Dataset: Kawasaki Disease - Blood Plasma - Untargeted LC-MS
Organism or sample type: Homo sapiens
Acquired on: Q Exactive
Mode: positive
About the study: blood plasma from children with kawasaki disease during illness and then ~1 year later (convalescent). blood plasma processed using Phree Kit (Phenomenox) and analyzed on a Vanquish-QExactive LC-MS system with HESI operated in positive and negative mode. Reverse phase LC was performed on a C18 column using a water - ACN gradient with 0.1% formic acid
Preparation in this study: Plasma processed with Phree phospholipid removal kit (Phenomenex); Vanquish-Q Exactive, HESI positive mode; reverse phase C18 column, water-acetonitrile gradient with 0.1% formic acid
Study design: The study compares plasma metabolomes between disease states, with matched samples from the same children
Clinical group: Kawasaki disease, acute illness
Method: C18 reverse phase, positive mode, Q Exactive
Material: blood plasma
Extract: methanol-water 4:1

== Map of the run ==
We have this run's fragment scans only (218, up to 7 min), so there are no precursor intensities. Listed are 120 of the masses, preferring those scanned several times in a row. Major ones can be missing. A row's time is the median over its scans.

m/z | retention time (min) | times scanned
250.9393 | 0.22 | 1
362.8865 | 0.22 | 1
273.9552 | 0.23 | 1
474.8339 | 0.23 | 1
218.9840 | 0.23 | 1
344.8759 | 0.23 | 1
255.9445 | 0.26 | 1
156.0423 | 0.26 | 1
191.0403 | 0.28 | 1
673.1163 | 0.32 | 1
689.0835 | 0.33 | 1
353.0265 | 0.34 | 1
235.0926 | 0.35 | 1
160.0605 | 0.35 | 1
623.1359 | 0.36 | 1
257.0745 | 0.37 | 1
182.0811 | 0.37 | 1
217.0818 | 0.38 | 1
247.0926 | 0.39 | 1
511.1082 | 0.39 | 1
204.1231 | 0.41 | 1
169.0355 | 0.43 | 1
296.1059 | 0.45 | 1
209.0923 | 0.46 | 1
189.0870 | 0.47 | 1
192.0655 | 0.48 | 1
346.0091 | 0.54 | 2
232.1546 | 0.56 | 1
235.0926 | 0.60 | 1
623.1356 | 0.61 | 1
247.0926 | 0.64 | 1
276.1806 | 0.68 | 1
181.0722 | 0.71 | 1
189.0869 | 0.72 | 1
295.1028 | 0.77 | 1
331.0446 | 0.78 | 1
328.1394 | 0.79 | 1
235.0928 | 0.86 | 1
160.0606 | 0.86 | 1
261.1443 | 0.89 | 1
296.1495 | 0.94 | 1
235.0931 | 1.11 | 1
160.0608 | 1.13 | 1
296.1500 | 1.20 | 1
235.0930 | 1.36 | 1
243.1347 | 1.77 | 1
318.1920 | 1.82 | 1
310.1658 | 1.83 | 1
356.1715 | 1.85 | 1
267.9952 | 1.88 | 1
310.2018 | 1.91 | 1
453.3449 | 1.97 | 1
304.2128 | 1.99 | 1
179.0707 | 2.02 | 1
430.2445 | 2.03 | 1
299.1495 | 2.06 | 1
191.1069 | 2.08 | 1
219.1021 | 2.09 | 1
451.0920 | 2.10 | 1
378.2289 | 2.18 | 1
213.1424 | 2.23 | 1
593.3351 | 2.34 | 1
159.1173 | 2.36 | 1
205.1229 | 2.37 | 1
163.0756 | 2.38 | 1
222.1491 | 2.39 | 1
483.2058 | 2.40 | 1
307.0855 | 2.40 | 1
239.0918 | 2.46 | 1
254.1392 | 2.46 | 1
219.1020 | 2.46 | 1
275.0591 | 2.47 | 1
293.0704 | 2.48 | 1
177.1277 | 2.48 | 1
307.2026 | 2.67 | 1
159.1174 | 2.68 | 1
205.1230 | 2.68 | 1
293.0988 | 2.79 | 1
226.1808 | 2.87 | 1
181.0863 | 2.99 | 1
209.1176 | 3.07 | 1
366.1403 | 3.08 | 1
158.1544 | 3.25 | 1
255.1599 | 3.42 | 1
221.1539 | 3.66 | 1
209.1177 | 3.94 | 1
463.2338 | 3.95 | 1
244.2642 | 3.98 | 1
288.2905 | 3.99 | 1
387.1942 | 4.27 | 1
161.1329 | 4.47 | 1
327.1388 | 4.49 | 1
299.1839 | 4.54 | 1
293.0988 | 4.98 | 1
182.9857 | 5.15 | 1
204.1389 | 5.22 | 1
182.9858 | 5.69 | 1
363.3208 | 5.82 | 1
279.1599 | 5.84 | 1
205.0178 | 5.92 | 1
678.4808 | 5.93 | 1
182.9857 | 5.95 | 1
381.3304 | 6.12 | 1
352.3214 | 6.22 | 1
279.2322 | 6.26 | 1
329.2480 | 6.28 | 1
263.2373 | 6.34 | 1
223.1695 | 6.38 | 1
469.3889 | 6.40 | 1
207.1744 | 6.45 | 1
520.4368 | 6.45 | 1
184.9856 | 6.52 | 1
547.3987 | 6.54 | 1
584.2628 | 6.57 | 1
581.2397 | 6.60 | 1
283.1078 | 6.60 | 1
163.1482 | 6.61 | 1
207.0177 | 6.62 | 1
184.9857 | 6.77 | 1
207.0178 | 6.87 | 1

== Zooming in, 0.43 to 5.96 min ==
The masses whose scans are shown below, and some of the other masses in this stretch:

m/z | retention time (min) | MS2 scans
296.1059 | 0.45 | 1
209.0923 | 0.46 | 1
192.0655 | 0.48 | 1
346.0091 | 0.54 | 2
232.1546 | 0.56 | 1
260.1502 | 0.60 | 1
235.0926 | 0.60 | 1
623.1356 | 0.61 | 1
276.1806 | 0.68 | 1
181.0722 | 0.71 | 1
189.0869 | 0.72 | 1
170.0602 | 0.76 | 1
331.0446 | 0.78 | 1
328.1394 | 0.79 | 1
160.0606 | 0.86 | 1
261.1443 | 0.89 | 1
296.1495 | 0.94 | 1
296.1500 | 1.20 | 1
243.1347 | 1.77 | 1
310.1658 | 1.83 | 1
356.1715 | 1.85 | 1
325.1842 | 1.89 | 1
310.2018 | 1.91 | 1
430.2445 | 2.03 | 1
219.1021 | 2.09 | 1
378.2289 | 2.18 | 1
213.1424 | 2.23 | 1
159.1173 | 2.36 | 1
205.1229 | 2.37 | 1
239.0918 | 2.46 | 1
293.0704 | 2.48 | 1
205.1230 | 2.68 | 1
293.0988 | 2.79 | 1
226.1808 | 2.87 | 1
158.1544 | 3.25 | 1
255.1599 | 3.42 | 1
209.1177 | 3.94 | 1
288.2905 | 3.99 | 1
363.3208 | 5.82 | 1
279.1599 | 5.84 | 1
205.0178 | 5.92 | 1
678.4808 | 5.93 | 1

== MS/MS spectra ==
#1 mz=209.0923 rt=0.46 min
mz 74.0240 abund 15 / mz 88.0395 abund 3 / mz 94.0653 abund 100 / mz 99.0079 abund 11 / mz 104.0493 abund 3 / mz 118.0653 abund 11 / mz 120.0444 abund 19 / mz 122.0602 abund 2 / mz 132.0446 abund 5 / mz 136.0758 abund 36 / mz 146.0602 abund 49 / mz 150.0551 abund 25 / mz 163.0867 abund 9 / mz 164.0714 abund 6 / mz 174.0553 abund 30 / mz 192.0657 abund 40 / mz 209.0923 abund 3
[M+H]+ of Kynurenine (C10H12N2O3); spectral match. C(=O)(O)C(N)CC(=O)c1ccccc1N.
Annotated peaks:
- 209.0923: precursor
- 192.0657: C10H10NO3+ (loss of NH3)
- 174.0553: C10H8NO2+ (loss of H2O + NH3)
- 164.0714: C9H10NO2+ (loss of CH3NO)
- 163.0867: C9H11N2O+ (loss of CH2O2)
- 150.0551: C8H8NO2+ (loss of C2H5NO)
- 146.0602: C9H8NO+ (loss of CH5NO2)
- 136.0758: C8H10NO+ from *CC(=O)c1ccccc1N
- 132.0446: C8H6NO+ (loss of C2H7NO2)
- 120.0444: C7H6NO+ from *C(=O)c1ccccc1N
- 118.0653: C8H8N+ (loss of C2H5NO3)
- 104.0493: C7H6N+
- 99.0079: C4H3O3+
- 94.0653: C6H8N+ from *c1ccccc1N
- 88.0395: C3H6NO2+
- 74.0240: C2H4NO2+

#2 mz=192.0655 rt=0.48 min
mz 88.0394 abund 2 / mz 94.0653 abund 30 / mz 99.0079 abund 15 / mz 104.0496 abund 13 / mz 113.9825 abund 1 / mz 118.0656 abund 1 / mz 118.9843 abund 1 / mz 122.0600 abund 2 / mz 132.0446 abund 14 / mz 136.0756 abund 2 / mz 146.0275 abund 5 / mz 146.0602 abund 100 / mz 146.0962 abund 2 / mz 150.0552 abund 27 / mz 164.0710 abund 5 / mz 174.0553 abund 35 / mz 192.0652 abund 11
Appears at about the same time as scan 1, and together they fit one molecule, C10H12N2O3, as [M+H]+ there and [M+H-NH3]+ here. The ion is then C10H10NO3+.
Annotated peaks:
- 192.0652: precursor
- 174.0553: C10H8NO2+ (loss of H2O)
- 164.0710: C9H10NO2+ (loss of CO)
- 150.0552: C8H8NO2+ (loss of C2H2O)
- 146.0602: C9H8NO+ (loss of CH2O2)
- 132.0446: C8H6NO+ (loss of C2H4O2)
- 104.0496: C7H6N+ (loss of C3H4O3)
- 99.0079: C4H3O3+ (loss of C6H7N)
- 94.0653: C6H8N+ (loss of C4H2O3)

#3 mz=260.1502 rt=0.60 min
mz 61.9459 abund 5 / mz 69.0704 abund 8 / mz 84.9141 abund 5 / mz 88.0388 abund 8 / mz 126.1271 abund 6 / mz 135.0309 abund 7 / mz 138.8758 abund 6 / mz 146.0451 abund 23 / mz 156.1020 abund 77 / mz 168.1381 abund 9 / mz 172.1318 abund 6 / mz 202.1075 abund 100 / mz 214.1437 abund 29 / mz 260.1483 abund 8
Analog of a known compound (CC(=O)OCC(NC(CC(C)C)C(=O)O)C(=O)O); mass difference -1.9793, +CH2 -O. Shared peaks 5, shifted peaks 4. That gives C12H21NO5 ([M+H]+). The scaffold is a hypothesis.
Annotated peaks:
- 260.1483: precursor
- 214.1437: C11H20NO3+ (loss of CH2O2)
- 202.1075: C9H16NO4+ (loss of C3H6O)
- 168.1381: C10H18NO+ (loss of C2H4O4)
- 156.1020: C8H14NO2+
- 146.0451: C5H8NO4+
- 126.1271: C8H16N+
- 88.0388: C3H6NO2+
- 69.0704: C5H9+

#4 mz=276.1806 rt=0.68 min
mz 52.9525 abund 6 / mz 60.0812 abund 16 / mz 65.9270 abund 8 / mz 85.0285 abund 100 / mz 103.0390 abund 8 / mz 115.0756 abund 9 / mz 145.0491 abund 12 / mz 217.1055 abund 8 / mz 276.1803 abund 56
Level 3: CAR 6:0;O | C13H25NO5 | [M+H]+.
Annotated peaks:
- 276.1803: precursor
- 145.0491: C6H9O4+
- 115.0756: C6H11O2+
- 103.0390: C4H7O3+
- 85.0285: C4H5O2+
- 60.0812: C3H10N+

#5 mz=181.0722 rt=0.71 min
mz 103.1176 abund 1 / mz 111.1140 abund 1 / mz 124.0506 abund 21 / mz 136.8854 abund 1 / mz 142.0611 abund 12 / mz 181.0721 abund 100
Likely formula C7H8N4O2 ([M+H]+, ion C7H9N4O2+). (p = 0.98).
Annotated peaks:
- 181.0721: precursor
- 142.0611: C5H8N3O2+ (loss of C2HN)
- 124.0506: C5H6N3O+ (loss of C2H3NO)
Ranked candidates for C7H8N4O2 [M+H]+:
- Theophylline, Cn1c(=O)c2[nH]cnc2n(C)c1=O (0.38)
- Paraxanthine, Cn1c(O)nc2ncn(C)c2c1=O (0.20)
- Cn1c2ncnc-2c(O)n(C)c1=O (0.09)
- something else (0.33)

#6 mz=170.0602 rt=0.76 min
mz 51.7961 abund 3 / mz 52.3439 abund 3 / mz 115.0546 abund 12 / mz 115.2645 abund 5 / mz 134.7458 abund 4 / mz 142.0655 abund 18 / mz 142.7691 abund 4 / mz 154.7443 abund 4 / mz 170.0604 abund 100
Ion formula C11H8NO+; adduct and structure open. (p = 1.00).
Annotated peaks:
- 170.0604: precursor
- 142.0655: C10H8N+ (loss of CO)
- 115.0546: C9H7+ (loss of C2HNO)
Ranked candidates:
- 3-amino-2-naphthoic acid, Nc1cc2ccccc2cc1C(=O)O as [M+H-H2O]+ (0.13)
- Indoleacrylic acid, O=C(O)C=Cc1c[nH]c2ccccc12 as [M+H-H2O]+ (0.04)
- pyrrolo[1,2-a]indol-4-one, O=C1c2ccccc2-n2cccc21 as [M+H]+ (0.04)
- 2H-indeno[1,2-c]pyrrol-4-one, O=C1c2ccccc2-c2c[nH]cc21 as [M+H]+ (0.03)
- 1H-indeno[1,2-b]pyrrol-4-one, O=C1c2ccccc2-c2[nH]ccc21 as [M+H]+ (0.03)
- something else (0.73)

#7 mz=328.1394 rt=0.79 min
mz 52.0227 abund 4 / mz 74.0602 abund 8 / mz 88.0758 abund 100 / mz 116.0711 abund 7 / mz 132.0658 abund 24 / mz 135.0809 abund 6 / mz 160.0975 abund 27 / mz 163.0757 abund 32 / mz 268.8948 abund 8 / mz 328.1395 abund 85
Tentative formulas, best first: C15H22NO7+ 0.88. If C15H22NO7+: fragments: 163.0757 C10H11O2+, 160.0975 C7H14NO3+, 135.0809 C9H11O+. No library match.

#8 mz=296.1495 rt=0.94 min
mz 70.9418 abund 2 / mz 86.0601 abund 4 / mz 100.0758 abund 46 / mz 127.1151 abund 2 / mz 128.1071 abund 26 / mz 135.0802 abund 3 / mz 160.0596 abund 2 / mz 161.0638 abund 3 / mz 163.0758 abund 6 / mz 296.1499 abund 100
Likely formula C15H21NO5 ([M+H]+, ion C15H22NO5+). (p = 0.99).
Annotated peaks:
- 296.1499: precursor
- 163.0758: C10H11O2+
- 135.0802: C9H11O+
- 128.1071: C7H14NO+
- 100.0758: C5H10NO+
- 86.0601: C4H8NO+
Ranked candidates for C15H21NO5 [M+H]+:
- O=C(O)COc1ccc(OCCCN2CCOCC2)cc1 (in silico) (0.20)
- something else (0.80)

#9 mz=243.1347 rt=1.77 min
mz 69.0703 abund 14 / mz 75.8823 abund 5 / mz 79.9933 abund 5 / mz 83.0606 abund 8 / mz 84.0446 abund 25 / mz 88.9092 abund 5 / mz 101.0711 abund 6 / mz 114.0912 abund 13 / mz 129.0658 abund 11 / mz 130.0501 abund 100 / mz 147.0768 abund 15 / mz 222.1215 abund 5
Likely formula C11H18N2O4 ([M+H]+, ion C11H19N2O4+). (p = 0.73).
Annotated peaks:
- 147.0768: C5H11N2O3+ (loss of C6H8O)
- 130.0501: C5H8NO3+
- 129.0658: C5H9N2O2+
- 114.0912: C6H12NO+
- 101.0711: C4H9N2O+
- 84.0446: C4H6NO+
- 83.0606: C4H7N2+
- 69.0703: C5H9+

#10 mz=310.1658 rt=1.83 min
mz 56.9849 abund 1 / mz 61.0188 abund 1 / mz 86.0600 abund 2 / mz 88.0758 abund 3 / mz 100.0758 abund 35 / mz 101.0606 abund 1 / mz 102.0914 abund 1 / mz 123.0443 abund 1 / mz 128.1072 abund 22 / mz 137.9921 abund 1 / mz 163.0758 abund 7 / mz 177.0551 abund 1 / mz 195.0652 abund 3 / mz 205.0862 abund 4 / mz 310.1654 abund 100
Best ion formula, uncertain: C16H24NO5+. (p = 0.65).
Annotated peaks:
- 310.1654: precursor
- 205.0862: C12H13O3+
- 195.0652: C10H11O4+
- 163.0758: C10H11O2+
- 128.1072: C7H14NO+
- 100.0758: C5H10NO+
- 88.0758: C4H10NO+
- 86.0600: C4H8NO+

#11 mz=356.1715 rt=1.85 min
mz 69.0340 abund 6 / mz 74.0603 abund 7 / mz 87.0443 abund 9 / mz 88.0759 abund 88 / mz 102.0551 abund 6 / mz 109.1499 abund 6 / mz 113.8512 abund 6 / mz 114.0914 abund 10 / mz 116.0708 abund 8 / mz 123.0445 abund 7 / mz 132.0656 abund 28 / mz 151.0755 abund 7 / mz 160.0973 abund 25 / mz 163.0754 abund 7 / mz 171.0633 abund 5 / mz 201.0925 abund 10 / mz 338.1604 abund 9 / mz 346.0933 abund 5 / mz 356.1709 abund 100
Tentative formulas, best first: C17H26NO7+ 0.88. The first would be C17H25NO7 as [M+H]+. If C17H26NO7+: fragments: 338.1604 C17H24NO6+, 163.0754 C10H11O2+, 160.0973 C7H14NO3+, 151.0755 C9H11O2+, 132.0656 C5H10NO3+, 123.0445 C7H7O2+, 116.0708 C5H10NO2+, 114.0914 C6H12NO+, 102.0551 C4H8NO2+, 88.0759 C4H10NO+, 87.0443 C4H7O2+, 74.0603 C3H8NO+, 69.0340 C4H5O+. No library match.

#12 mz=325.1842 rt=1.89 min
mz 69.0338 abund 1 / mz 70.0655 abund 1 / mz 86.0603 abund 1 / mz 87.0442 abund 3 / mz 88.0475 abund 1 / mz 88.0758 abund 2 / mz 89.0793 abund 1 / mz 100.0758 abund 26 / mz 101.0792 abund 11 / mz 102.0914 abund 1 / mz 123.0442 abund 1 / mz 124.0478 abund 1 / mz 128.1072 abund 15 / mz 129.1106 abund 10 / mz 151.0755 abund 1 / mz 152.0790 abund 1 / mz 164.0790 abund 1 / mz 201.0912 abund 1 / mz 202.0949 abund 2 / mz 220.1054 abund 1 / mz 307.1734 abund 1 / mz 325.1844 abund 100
By mass alone: 88.0758 C4H10NO+, 87.0442 C4H7O2+. No formula scored well. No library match.

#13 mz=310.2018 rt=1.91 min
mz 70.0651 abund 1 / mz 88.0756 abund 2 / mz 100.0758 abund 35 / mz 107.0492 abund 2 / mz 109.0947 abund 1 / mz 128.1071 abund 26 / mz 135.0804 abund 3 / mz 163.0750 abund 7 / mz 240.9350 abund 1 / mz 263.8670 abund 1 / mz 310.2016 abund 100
Ion formula C17H28NO4+; adduct and structure open. (p = 0.97).
Annotated peaks:
- 310.2016: precursor
- 163.0750: C10H11O2+
- 135.0804: C9H11O+
- 128.1071: C7H14NO+
- 107.0492: C7H7O+
- 100.0758: C5H10NO+
- 88.0756: C4H10NO+

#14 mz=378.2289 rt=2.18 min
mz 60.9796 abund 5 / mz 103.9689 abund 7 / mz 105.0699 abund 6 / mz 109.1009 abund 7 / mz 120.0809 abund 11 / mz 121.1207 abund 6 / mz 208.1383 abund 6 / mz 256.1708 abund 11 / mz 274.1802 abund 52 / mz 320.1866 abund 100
Likely formula C21H31NO5 ([M+H]+, ion C21H32NO5+). (p = 0.86).
Annotated peaks:
- 320.1866: C18H26NO4+ (loss of C3H6O)
- 274.1802: C17H24NO2+
- 256.1708: C17H22NO+
- 120.0809: C8H10N+
- 109.1009: C8H13+
- 105.0699: C8H9+

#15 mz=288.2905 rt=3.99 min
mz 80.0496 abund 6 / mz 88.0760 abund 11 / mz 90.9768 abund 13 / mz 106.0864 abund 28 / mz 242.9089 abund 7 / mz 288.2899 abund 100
Ion formula C17H38NO2+; adduct and structure open. (p = 1.00).
Annotated peaks:
- 288.2899: precursor
- 106.0864: C4H12NO2+
- 88.0760: C4H10NO+

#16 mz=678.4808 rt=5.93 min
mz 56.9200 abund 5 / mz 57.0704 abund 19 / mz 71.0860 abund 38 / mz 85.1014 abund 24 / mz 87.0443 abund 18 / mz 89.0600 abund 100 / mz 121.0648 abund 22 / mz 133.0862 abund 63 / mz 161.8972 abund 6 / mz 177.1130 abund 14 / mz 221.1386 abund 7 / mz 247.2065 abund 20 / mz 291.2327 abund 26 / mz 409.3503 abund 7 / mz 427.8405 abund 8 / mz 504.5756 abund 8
Likely formula C35H64O11 ([M+NH4]+, ion C35H68NO11+). (p = 0.97).
Annotated peaks:
- 291.2327: C19H31O2+
- 247.2065: C17H27O+
- 221.1386: C10H21O5+
- 177.1130: C8H17O4+
- 133.0862: C6H13O3+
- 121.0648: C8H9O+
- 89.0600: C4H9O2+
- 87.0443: C4H7O2+
- 85.1014: C6H13+
- 71.0860: C5H11+
- 57.0704: C4H9+
Ranked candidates for C35H64O11 [M+NH4]+:
- CCCCCCCCCc1ccc(OCCOCCOCCOCCOCCOCCOCCOCCOCCOCCO)cc1 (0.29)
- CCCCCCC(C)(C)c1ccc(OCCOCCOCCOCCOCCOCCOCCOCCOCCOCCO)cc1 (0.14)
- CC(C)C(C)CC(C)(C)c1ccc(OCCOCCOCCOCCOCCOCCOCCOCCOCCOCCO)cc1 (0.06)
- CC(C)CCCCCCc1ccc(OCCOCCOCCOCCOCCOCCOCCOCCOCCOCCO)cc1 (0.03)
- something else (0.48)

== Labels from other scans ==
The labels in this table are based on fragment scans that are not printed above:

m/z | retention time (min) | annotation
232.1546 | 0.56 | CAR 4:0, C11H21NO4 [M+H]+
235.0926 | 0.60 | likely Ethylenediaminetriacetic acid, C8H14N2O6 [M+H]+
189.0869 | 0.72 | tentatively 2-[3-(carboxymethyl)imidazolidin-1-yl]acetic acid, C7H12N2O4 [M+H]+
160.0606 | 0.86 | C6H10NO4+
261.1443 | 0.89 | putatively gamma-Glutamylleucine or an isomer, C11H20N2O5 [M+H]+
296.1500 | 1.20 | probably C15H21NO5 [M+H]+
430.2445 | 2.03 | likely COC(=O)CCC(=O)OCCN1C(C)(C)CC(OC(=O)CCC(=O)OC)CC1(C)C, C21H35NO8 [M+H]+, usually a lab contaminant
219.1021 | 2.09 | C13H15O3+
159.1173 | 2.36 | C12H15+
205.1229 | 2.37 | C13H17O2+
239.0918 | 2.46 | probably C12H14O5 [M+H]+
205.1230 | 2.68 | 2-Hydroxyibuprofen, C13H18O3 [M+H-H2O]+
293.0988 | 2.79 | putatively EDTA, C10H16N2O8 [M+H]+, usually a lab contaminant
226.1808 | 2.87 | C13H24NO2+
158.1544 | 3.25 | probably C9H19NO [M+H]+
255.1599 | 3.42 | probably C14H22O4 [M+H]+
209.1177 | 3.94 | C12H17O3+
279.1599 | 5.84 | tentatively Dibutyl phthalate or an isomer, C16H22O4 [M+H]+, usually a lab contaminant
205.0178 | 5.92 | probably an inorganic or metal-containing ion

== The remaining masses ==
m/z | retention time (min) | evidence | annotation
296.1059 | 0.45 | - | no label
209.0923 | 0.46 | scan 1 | putatively Kynurenine, C10H12N2O3 [M+H]+
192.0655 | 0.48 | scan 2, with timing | probably [M+H-NH3]+ of the molecule that gives 209.0923 (putatively Kynurenine)
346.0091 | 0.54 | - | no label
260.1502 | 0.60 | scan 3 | probably C12H21NO5 [M+H]+
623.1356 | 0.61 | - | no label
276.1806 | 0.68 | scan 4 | CAR 6:0;O, C13H25NO5 [M+H]+
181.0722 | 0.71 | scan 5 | probably C7H8N4O2 [M+H]+
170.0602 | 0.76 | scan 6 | C11H8NO+
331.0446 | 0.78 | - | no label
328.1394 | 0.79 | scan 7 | no label
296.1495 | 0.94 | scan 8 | probably C15H21NO5 [M+H]+
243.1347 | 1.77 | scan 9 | probably C11H18N2O4 [M+H]+
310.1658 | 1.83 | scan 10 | tentatively C16H24NO5+
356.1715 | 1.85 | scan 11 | no label
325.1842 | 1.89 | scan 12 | no label
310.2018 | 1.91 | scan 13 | C17H28NO4+
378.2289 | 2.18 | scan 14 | probably C21H31NO5 [M+H]+
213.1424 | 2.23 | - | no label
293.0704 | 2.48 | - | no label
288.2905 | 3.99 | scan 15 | C17H38NO2+
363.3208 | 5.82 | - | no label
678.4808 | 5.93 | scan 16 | probably C35H64O11 [M+NH4]+

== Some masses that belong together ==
- At 0.46 min, 2 masses probably come from one molecule, putatively Kynurenine (C10H12N2O3): 209.0923 [M+H]+ and 192.0655 [M+H-NH3]+.